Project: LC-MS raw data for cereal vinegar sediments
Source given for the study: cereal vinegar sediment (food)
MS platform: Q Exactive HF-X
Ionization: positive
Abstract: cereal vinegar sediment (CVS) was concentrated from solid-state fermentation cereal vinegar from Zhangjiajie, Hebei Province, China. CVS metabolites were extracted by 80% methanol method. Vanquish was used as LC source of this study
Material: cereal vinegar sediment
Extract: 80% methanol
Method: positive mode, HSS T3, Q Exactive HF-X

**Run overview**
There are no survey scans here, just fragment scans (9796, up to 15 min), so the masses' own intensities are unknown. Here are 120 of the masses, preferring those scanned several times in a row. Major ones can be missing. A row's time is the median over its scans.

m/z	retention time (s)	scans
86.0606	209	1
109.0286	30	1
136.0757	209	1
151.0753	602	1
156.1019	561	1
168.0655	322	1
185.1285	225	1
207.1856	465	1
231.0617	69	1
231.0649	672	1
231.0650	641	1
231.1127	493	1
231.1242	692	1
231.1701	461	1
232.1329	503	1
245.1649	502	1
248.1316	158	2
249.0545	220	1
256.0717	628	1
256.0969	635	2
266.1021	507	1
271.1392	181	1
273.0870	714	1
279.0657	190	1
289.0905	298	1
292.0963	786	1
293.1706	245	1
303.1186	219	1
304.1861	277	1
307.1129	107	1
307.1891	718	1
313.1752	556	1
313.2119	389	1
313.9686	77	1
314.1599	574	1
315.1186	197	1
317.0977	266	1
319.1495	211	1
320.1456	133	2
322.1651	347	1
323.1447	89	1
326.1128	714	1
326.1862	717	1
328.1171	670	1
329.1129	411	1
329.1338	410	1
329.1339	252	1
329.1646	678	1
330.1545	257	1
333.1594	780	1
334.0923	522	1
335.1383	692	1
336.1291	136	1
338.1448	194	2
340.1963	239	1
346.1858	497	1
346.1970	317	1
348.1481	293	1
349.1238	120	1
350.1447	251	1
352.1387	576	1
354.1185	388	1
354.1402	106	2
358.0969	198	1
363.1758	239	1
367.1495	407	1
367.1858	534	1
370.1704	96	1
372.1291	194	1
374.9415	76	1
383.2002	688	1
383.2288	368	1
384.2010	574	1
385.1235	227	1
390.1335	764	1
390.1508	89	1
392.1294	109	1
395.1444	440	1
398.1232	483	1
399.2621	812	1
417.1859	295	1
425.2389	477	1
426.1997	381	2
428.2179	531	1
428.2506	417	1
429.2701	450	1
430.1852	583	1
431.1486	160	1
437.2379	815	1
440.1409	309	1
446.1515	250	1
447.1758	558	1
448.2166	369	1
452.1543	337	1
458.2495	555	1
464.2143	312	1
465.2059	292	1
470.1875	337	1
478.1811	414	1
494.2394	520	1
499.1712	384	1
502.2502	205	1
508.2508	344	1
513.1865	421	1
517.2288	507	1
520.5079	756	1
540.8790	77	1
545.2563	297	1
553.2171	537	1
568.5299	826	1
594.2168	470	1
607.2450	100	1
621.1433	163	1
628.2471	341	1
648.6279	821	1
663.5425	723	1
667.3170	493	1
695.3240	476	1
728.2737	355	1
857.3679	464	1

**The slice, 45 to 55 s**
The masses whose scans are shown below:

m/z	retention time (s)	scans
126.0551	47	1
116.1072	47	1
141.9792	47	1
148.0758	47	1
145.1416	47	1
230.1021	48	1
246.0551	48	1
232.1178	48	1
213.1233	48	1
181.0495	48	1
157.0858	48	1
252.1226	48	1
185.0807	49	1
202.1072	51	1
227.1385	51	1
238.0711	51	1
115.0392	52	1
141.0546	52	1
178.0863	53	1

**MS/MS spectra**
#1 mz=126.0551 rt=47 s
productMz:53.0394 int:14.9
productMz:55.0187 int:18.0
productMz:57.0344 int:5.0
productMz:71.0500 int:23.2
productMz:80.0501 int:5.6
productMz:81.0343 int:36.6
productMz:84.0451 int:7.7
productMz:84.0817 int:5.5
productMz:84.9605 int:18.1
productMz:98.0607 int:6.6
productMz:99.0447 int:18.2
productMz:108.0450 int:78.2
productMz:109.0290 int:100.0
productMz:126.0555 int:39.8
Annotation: The ion is C6H8NO2+.
Annotated peaks:
- 53.0394 C4H5+ loss of C2H3NO2
- 55.0187 C3H3O+ loss of C3H5NO
- 57.0344 C3H5O+ loss of C3H3NO
- 71.0500 C4H7O+ loss of C2HNO
- 80.0501 C5H6N+ loss of CH2O2
- 81.0343 C5H5O+ loss of CH3NO
- 84.0451 C4H6NO+ loss of C2H2O
- 98.0607 C5H8NO+ loss of CO
- 99.0447 C5H7O2+ loss of HCN
- 108.0450 C6H6NO+ loss of H2O
- 109.0290 C6H5O2+ loss of NH3
- 126.0555 precursor

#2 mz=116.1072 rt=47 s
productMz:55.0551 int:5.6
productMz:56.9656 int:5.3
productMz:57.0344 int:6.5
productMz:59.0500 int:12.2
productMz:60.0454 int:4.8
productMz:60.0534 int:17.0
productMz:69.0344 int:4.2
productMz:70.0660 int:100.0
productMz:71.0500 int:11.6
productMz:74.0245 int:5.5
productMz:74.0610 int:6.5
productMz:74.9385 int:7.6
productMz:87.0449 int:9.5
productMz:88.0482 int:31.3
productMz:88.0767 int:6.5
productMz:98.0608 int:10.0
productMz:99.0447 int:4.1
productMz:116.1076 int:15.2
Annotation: The ion is C6H14NO+.
Annotated peaks:
- 55.0551 C4H7+ loss of C2H7NO
- 57.0344 C3H5O+ loss of C3H9N
- 59.0500 C3H7O+ loss of C3H7N
- 60.0454 C2H6NO+ loss of C4H8
- 70.0660 C4H8N+ loss of C2H6O
- 71.0500 C4H7O+ loss of C2H7N
- 74.0610 C3H8NO+ loss of C3H6
- 88.0767 C4H10NO+ loss of C2H4
- 116.1076 precursor

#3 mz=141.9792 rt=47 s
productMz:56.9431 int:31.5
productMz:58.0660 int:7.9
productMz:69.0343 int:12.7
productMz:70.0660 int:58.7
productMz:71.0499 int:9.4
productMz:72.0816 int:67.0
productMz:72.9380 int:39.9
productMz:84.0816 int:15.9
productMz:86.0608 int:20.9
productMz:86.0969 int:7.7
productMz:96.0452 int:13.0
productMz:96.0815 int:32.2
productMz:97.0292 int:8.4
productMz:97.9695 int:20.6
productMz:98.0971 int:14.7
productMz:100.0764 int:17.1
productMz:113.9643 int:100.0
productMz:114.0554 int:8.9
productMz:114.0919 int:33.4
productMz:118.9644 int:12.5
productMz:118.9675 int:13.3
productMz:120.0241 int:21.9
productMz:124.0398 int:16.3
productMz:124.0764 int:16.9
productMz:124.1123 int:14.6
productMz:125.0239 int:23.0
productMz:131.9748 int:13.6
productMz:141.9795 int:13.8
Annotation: Unknown.

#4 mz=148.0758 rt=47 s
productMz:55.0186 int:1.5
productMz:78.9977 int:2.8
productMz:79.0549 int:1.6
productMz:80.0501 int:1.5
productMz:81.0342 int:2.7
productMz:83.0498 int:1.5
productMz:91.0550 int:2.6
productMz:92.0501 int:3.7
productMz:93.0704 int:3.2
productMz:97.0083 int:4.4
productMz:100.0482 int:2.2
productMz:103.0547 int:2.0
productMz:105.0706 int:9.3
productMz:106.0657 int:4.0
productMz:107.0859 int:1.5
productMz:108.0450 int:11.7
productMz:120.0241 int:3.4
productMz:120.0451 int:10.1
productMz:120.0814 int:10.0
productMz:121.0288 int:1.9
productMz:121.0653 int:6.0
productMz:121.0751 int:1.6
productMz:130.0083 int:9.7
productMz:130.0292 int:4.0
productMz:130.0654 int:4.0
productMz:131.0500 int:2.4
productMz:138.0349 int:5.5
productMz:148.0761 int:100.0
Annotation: The ion is C9H10NO+.
Annotated peaks:
- 55.0186 C3H3O+ loss of C6H7N
- 79.0549 C6H7+ loss of C3H3NO
- 80.0501 C5H6N+ loss of C4H4O
- 81.0342 C5H5O+ loss of C4H5N
- 83.0498 C5H7O+ loss of C4H3N
- 91.0550 C7H7+ loss of C2H3NO
- 92.0501 C6H6N+ loss of C3H4O
- 93.0704 C7H9+ loss of C2HNO
- 103.0547 C8H7+ loss of CH3NO
- 105.0706 C8H9+ loss of HNCO
- 106.0657 C7H8N+ loss of C2H2O
- 108.0450 C6H6NO+ loss of C3H4
- 120.0451 C7H6NO+ loss of C2H4
- 120.0814 C8H10N+ loss of CO
- 121.0653 C8H9O+ loss of HCN
- 130.0654 C9H8N+ loss of H2O
- 131.0500 C9H7O+ loss of NH3
- 148.0761 precursor

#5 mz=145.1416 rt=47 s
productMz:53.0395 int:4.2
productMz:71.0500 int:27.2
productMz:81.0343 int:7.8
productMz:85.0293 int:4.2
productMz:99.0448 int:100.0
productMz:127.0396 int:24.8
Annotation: No annotation.

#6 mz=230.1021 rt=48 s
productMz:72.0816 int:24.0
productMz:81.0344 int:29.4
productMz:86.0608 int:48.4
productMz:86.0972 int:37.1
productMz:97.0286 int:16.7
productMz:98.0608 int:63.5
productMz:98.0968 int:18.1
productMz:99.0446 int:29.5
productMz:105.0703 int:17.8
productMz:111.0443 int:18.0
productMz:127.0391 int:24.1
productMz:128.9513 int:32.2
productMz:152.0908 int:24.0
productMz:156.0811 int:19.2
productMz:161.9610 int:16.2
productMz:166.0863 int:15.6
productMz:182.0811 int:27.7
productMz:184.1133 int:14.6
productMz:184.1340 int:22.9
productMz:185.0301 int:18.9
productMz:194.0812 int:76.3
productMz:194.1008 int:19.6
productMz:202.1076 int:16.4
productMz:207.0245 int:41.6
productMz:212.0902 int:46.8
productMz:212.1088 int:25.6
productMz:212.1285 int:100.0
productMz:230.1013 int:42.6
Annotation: Best ion formula, uncertain: C10H16NO5+. This spectrum alone may not be enough to confirm it.
Annotated peaks:
- 72.0816 C4H10N+ loss of C6H6O5
- 81.0344 C5H5O+ loss of C5H11NO4
- 86.0608 C4H8NO+ loss of C6H8O4
- 86.0972 C5H12N+ loss of C5H4O5
- 97.0286 C5H5O2+ loss of C5H11NO3
- 98.0608 C5H8NO+ loss of C5H8O4
- 98.0968 C6H12N+ loss of C4H4O5
- 99.0446 C5H7O2+ loss of C5H9NO3
- 105.0703 C8H9+ loss of C2H7NO5
- 111.0443 C6H7O2+ loss of C4H9NO3
- 127.0391 C6H7O3+ loss of C4H9NO2
- 166.0863 C9H12NO2+ loss of CH2O2 + H2O
- 182.0811 C9H12NO3+ loss of CH4O2
- 194.0812 C10H12NO3+ loss of 2 H2O
- 202.1076 C9H16NO4+ loss of CO
- 230.1013 precursor

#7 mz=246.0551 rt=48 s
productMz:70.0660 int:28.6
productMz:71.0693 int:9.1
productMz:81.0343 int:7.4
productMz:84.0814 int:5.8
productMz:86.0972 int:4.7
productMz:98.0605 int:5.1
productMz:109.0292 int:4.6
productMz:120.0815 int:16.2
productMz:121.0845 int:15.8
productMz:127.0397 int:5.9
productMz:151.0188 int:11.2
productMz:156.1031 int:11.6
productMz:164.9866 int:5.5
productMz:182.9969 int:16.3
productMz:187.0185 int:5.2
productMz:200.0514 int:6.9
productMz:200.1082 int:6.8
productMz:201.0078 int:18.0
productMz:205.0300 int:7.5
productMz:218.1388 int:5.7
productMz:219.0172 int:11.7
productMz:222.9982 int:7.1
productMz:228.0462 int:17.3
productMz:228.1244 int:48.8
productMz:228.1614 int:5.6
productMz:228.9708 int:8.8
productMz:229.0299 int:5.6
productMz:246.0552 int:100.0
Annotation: Losses from the precursor: NH3 to 229.0299, H2O to 228.0462, CH2O2 to 200.0514. By mass alone: 127.0397 C6H7O3+, 120.0815 C8H10N+, 109.0292 C6H5O2+, 98.0605 C5H8NO+, 86.0972 C5H12N+, 84.0814 C5H10N+, 81.0343 C5H5O+, 70.0660 C4H8N+. Often a marker: 120.0815 (phenylalanine immonium), 70.0660 (proline immonium); isomers are possible.

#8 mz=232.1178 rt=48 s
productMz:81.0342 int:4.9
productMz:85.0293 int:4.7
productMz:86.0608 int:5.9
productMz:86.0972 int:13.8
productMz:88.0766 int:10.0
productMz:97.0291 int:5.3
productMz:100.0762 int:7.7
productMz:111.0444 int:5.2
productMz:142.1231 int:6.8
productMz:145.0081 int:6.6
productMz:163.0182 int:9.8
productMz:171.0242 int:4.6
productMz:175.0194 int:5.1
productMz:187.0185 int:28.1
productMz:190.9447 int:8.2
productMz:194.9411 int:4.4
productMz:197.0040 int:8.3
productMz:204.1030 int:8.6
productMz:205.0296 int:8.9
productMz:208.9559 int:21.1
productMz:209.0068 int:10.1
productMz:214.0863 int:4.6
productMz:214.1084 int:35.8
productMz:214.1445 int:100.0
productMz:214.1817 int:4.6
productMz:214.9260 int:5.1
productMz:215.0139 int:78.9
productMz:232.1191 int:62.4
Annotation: Best ion formula, uncertain: C10H18NO5+. This spectrum alone may not be enough to confirm it. Some main peaks are unassigned, so the spectrum may be mixed.

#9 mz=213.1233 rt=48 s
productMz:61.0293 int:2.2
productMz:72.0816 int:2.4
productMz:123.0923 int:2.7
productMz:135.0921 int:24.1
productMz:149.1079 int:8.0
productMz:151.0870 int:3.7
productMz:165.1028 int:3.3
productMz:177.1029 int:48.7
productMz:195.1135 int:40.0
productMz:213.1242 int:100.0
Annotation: C10H17N2O3+; most likely C10H16N2O3 as [M+H]+. No structure assigned. Likely class: Diazines.
Annotated peaks:
- 61.0293 C2H5O2+ loss of C8H12N2O
- 72.0816 C4H10N+ loss of C6H7NO3
- 123.0923 C7H11N2+ loss of C3H6O3
- 135.0921 C8H11N2+ loss of C2H6O3
- 149.1079 C9H13N2+ loss of CH2O2 + H2O
- 151.0870 C8H11N2O+ loss of C2H6O2
- 165.1028 C9H13N2O+ loss of CH4O2
- 177.1029 C10H13N2O+ loss of 2 H2O
- 195.1135 C10H15N2O2+ loss of H2O
- 213.1242 precursor
Structure candidates for C10H16N2O3 [M+H]+, most likely first:
- Cc1cnc(C)c(CC(O)C(O)CO)n1 (in silico) (0.08)
- 4-(5,6-dimethylpyrazin-2-yl)butane-1,2,3-triol, Cc1ncc(CC(O)C(O)CO)nc1C (0.07)
- Cc1cnc(CC(O)C(O)CO)c(C)n1 (in silico) (0.04)
- none of these (0.81)

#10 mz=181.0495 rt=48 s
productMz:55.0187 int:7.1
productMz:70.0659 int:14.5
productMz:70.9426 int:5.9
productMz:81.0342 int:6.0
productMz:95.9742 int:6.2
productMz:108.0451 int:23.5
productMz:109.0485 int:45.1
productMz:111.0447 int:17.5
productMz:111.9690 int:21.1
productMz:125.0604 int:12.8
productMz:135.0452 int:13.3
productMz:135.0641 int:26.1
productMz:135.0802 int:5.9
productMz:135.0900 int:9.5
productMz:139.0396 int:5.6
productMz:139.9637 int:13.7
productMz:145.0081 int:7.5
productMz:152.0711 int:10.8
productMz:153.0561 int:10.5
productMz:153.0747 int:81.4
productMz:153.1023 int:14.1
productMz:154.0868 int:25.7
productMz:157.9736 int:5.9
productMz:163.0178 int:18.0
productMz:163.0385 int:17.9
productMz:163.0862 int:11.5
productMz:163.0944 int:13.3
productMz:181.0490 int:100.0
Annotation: Losses from the precursor: CO to 153.0561, CH2O2 to 135.0452. By mass alone: 139.0396 C7H7O3+, 125.0604 C7H9O2+, 111.0447 C6H7O2+, 108.0451 C6H6NO+, 81.0342 C5H5O+, 55.0187 C3H3O+.

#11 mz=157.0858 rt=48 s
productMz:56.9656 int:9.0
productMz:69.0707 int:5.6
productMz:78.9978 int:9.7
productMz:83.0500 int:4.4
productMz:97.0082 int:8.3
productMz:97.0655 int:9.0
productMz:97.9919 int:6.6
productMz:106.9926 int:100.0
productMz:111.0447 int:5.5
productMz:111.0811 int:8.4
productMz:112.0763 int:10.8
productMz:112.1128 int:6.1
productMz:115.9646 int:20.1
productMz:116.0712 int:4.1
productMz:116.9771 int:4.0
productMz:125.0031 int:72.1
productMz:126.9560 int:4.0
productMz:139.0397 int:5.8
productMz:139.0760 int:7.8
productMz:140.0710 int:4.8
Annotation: Best ion formula, uncertain: C8H13O3+. Some main peaks are unassigned, so the spectrum may be mixed.

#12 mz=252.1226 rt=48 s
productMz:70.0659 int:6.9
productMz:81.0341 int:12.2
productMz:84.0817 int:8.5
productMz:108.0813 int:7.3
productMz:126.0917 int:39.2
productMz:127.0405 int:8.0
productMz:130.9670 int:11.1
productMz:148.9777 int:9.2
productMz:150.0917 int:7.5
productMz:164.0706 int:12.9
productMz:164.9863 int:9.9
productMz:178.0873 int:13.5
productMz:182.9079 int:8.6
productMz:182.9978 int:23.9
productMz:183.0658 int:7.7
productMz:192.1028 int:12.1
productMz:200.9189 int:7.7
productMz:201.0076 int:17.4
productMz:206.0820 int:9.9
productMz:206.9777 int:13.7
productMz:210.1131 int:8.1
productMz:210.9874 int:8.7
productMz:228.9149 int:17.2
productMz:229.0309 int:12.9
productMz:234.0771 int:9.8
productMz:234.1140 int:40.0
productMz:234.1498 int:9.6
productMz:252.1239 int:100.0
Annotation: C13H18NO4+; most likely C13H17NO4 as [M+H]+. No structure assigned.
Annotated peaks:
- 70.0659 C4H8N+ loss of C9H10O4
- 81.0341 C5H5O+ loss of C8H13NO3
- 84.0817 C5H10N+ loss of C8H8O4
- 108.0813 C7H10N+ loss of C6H8O4
- 126.0917 C7H12NO+ loss of C6H6O3
- 127.0405 C6H7O3+ loss of C7H11NO
- 150.0917 C9H12NO+ loss of C4H6O3
- 164.0706 C9H10NO2+ loss of C4H8O2
- 178.0873 C10H12NO2+ loss of C3H6O2
- 183.0658 C9H11O4+ loss of C4H7N
- 192.1028 C11H14NO2+ loss of C2H4O2
- 206.0820 C11H12NO3+ loss of C2H6O
- 210.1131 C11H16NO3+ loss of C2H2O
- 234.1140 C13H16NO3+ loss of H2O
- 252.1239 precursor
Structure candidates for C13H17NO4 [M+H]+, most likely first:
- CCC(C)N1CC23C=CC(O2)C(C(=O)O)C3C1=O (0.19)
- CCCCN1CC23C=CC(O2)C(C(=O)O)C3C1=O (0.04)
- CC(C)CN1CC23C=CC(O2)C(C(=O)O)C3C1=O (0.03)
- none of these (0.74)

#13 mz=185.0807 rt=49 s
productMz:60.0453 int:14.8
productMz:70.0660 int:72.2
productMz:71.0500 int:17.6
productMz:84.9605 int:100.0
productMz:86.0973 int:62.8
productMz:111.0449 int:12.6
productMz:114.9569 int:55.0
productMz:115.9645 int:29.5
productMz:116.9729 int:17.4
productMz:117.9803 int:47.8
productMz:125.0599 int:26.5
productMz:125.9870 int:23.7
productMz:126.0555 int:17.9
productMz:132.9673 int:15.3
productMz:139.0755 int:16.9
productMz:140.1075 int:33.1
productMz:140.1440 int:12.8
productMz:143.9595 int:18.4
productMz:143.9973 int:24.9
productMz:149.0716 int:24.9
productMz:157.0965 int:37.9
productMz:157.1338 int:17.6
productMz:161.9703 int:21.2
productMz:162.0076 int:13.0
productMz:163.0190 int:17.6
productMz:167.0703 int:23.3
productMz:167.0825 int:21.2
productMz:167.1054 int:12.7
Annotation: Losses from the precursor: H2O to 167.0703, CH2O2 to 139.0755, C2H4O2 to 125.0599. By mass alone: 126.0555 C6H8NO2+, 125.0599 C7H9O2+, 111.0449 C6H7O2+, 71.0500 C4H7O+, 60.0453 C2H6NO+.

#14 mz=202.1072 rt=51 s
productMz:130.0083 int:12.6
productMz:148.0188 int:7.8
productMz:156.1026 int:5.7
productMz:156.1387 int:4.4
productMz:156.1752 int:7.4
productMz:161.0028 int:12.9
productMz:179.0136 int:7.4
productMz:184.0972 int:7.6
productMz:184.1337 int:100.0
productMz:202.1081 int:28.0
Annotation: The ion is C9H16NO4+. Some main peaks are unassigned, so the spectrum may be mixed.

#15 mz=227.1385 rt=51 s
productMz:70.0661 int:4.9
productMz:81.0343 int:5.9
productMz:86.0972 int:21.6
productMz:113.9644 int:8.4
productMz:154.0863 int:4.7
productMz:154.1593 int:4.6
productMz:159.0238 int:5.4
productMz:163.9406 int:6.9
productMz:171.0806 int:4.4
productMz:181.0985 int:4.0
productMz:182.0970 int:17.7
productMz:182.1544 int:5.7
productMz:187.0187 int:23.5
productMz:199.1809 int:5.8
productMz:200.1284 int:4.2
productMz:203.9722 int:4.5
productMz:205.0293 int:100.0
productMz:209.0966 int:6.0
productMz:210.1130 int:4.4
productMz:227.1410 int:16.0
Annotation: Best ion formula, uncertain: C11H19N2O3+. This spectrum alone may not be enough to confirm it. Some main peaks are unassigned, so the spectrum may be mixed.

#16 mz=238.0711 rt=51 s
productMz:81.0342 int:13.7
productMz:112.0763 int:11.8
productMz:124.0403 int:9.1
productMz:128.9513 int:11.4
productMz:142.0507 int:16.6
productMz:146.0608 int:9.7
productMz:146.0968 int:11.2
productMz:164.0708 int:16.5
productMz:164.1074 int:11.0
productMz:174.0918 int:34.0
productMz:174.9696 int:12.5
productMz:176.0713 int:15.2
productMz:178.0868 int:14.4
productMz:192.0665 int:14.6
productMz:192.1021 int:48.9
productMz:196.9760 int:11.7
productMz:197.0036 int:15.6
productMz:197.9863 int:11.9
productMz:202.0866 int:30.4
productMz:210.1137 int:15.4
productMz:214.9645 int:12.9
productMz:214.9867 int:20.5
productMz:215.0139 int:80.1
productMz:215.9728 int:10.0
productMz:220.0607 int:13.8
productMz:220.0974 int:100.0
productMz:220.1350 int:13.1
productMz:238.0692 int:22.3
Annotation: Best ion formula, uncertain: C11H12NO5+. Some main peaks are unassigned, so the spectrum may be mixed.

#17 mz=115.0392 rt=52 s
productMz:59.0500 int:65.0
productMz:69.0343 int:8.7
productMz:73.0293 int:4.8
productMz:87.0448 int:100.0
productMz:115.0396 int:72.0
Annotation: The ion is C5H7O3+.
Annotated peaks:
- 59.0500 C3H7O+ loss of C2O2
- 69.0343 C4H5O+ loss of CH2O2
- 73.0293 C3H5O2+ loss of C2H2O
- 87.0448 C4H7O2+ loss of CO
- 115.0396 precursor

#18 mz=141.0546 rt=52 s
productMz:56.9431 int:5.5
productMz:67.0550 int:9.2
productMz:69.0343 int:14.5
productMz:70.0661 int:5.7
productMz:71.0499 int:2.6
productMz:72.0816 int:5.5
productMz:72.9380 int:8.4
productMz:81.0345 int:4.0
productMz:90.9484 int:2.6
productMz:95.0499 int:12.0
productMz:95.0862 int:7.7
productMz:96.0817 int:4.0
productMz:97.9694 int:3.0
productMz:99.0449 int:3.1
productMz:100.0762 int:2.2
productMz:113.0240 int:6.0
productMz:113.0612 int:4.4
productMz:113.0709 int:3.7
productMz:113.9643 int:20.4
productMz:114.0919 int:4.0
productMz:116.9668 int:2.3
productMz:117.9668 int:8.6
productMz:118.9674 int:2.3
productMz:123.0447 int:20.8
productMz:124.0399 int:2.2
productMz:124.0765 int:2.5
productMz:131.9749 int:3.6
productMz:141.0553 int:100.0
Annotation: Losses from the precursor: H2O to 123.0447, C2H4 to 113.0240, CH2O2 to 95.0499, C2H2O3 to 67.0550. By mass alone: 123.0447 C7H7O2+, 113.0240 C5H5O3+, 99.0449 C5H7O2+, 95.0499 C6H7O+, 81.0345 C5H5O+, 71.0499 C4H7O+, 69.0343 C4H5O+, 67.0550 C5H7+.

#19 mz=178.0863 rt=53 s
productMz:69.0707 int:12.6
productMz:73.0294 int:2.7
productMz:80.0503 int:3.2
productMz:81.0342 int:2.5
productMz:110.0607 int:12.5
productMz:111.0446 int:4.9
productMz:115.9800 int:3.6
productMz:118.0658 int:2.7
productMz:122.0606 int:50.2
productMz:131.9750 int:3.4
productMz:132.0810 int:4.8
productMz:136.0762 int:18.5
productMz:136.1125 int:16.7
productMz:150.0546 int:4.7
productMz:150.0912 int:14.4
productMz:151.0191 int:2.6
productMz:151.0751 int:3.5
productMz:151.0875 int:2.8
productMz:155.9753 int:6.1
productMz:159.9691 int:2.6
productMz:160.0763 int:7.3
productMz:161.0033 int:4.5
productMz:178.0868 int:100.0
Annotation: The ion is C10H12NO2+.
Annotated peaks:
- 69.0707 C5H9+ loss of C5H3NO2
- 73.0294 C3H5O2+ loss of C7H7N
- 80.0503 C5H6N+ loss of C5H6O2
- 81.0342 C5H5O+ loss of C5H7NO
- 110.0607 C6H8NO+ loss of C4H4O
- 111.0446 C6H7O2+ loss of C4H5N
- 118.0658 C8H8N+ loss of C2H4O2
- 122.0606 C7H8NO+ loss of C3H4O
- 132.0810 C9H10N+ loss of CH2O2
- 136.0762 C8H10NO+ loss of C2H2O
- 150.0912 C9H12NO+ loss of CO
- 151.0751 C9H11O2+ loss of HCN
- 160.0763 C10H10NO+ loss of H2O
- 178.0868 precursor

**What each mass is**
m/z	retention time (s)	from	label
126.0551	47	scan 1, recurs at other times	C6H8NO2+ (perhaps background, or a peak's tail)
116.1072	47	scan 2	C6H14NO+
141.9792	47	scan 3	not assigned
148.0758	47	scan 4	C9H10NO+
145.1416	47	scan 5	not assigned
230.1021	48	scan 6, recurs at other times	tentatively C10H16NO5+ (perhaps background, or a peak's tail)
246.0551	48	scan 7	not assigned
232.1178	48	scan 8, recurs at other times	tentatively C10H18NO5+ (the spectrum may be mixed) (perhaps background, or a peak's tail)
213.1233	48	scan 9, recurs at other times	probably C10H16N2O3 [M+H]+ (perhaps background, or a peak's tail)
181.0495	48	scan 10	not assigned
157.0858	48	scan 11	tentatively C8H13O3+ (the spectrum may be mixed)
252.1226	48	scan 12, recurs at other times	probably C13H17NO4 [M+H]+ (perhaps background, or a peak's tail)
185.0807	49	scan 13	not assigned
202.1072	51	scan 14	probably C9H16NO4+ (the spectrum may be mixed)
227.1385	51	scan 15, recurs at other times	tentatively C11H19N2O3+ (the spectrum may be mixed) (perhaps background, or a peak's tail)
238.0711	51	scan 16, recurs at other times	tentatively C11H12NO5+ (the spectrum may be mixed) (perhaps background, or a peak's tail)
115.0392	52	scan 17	C5H7O3+
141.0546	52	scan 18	not assigned
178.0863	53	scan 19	C10H12NO2+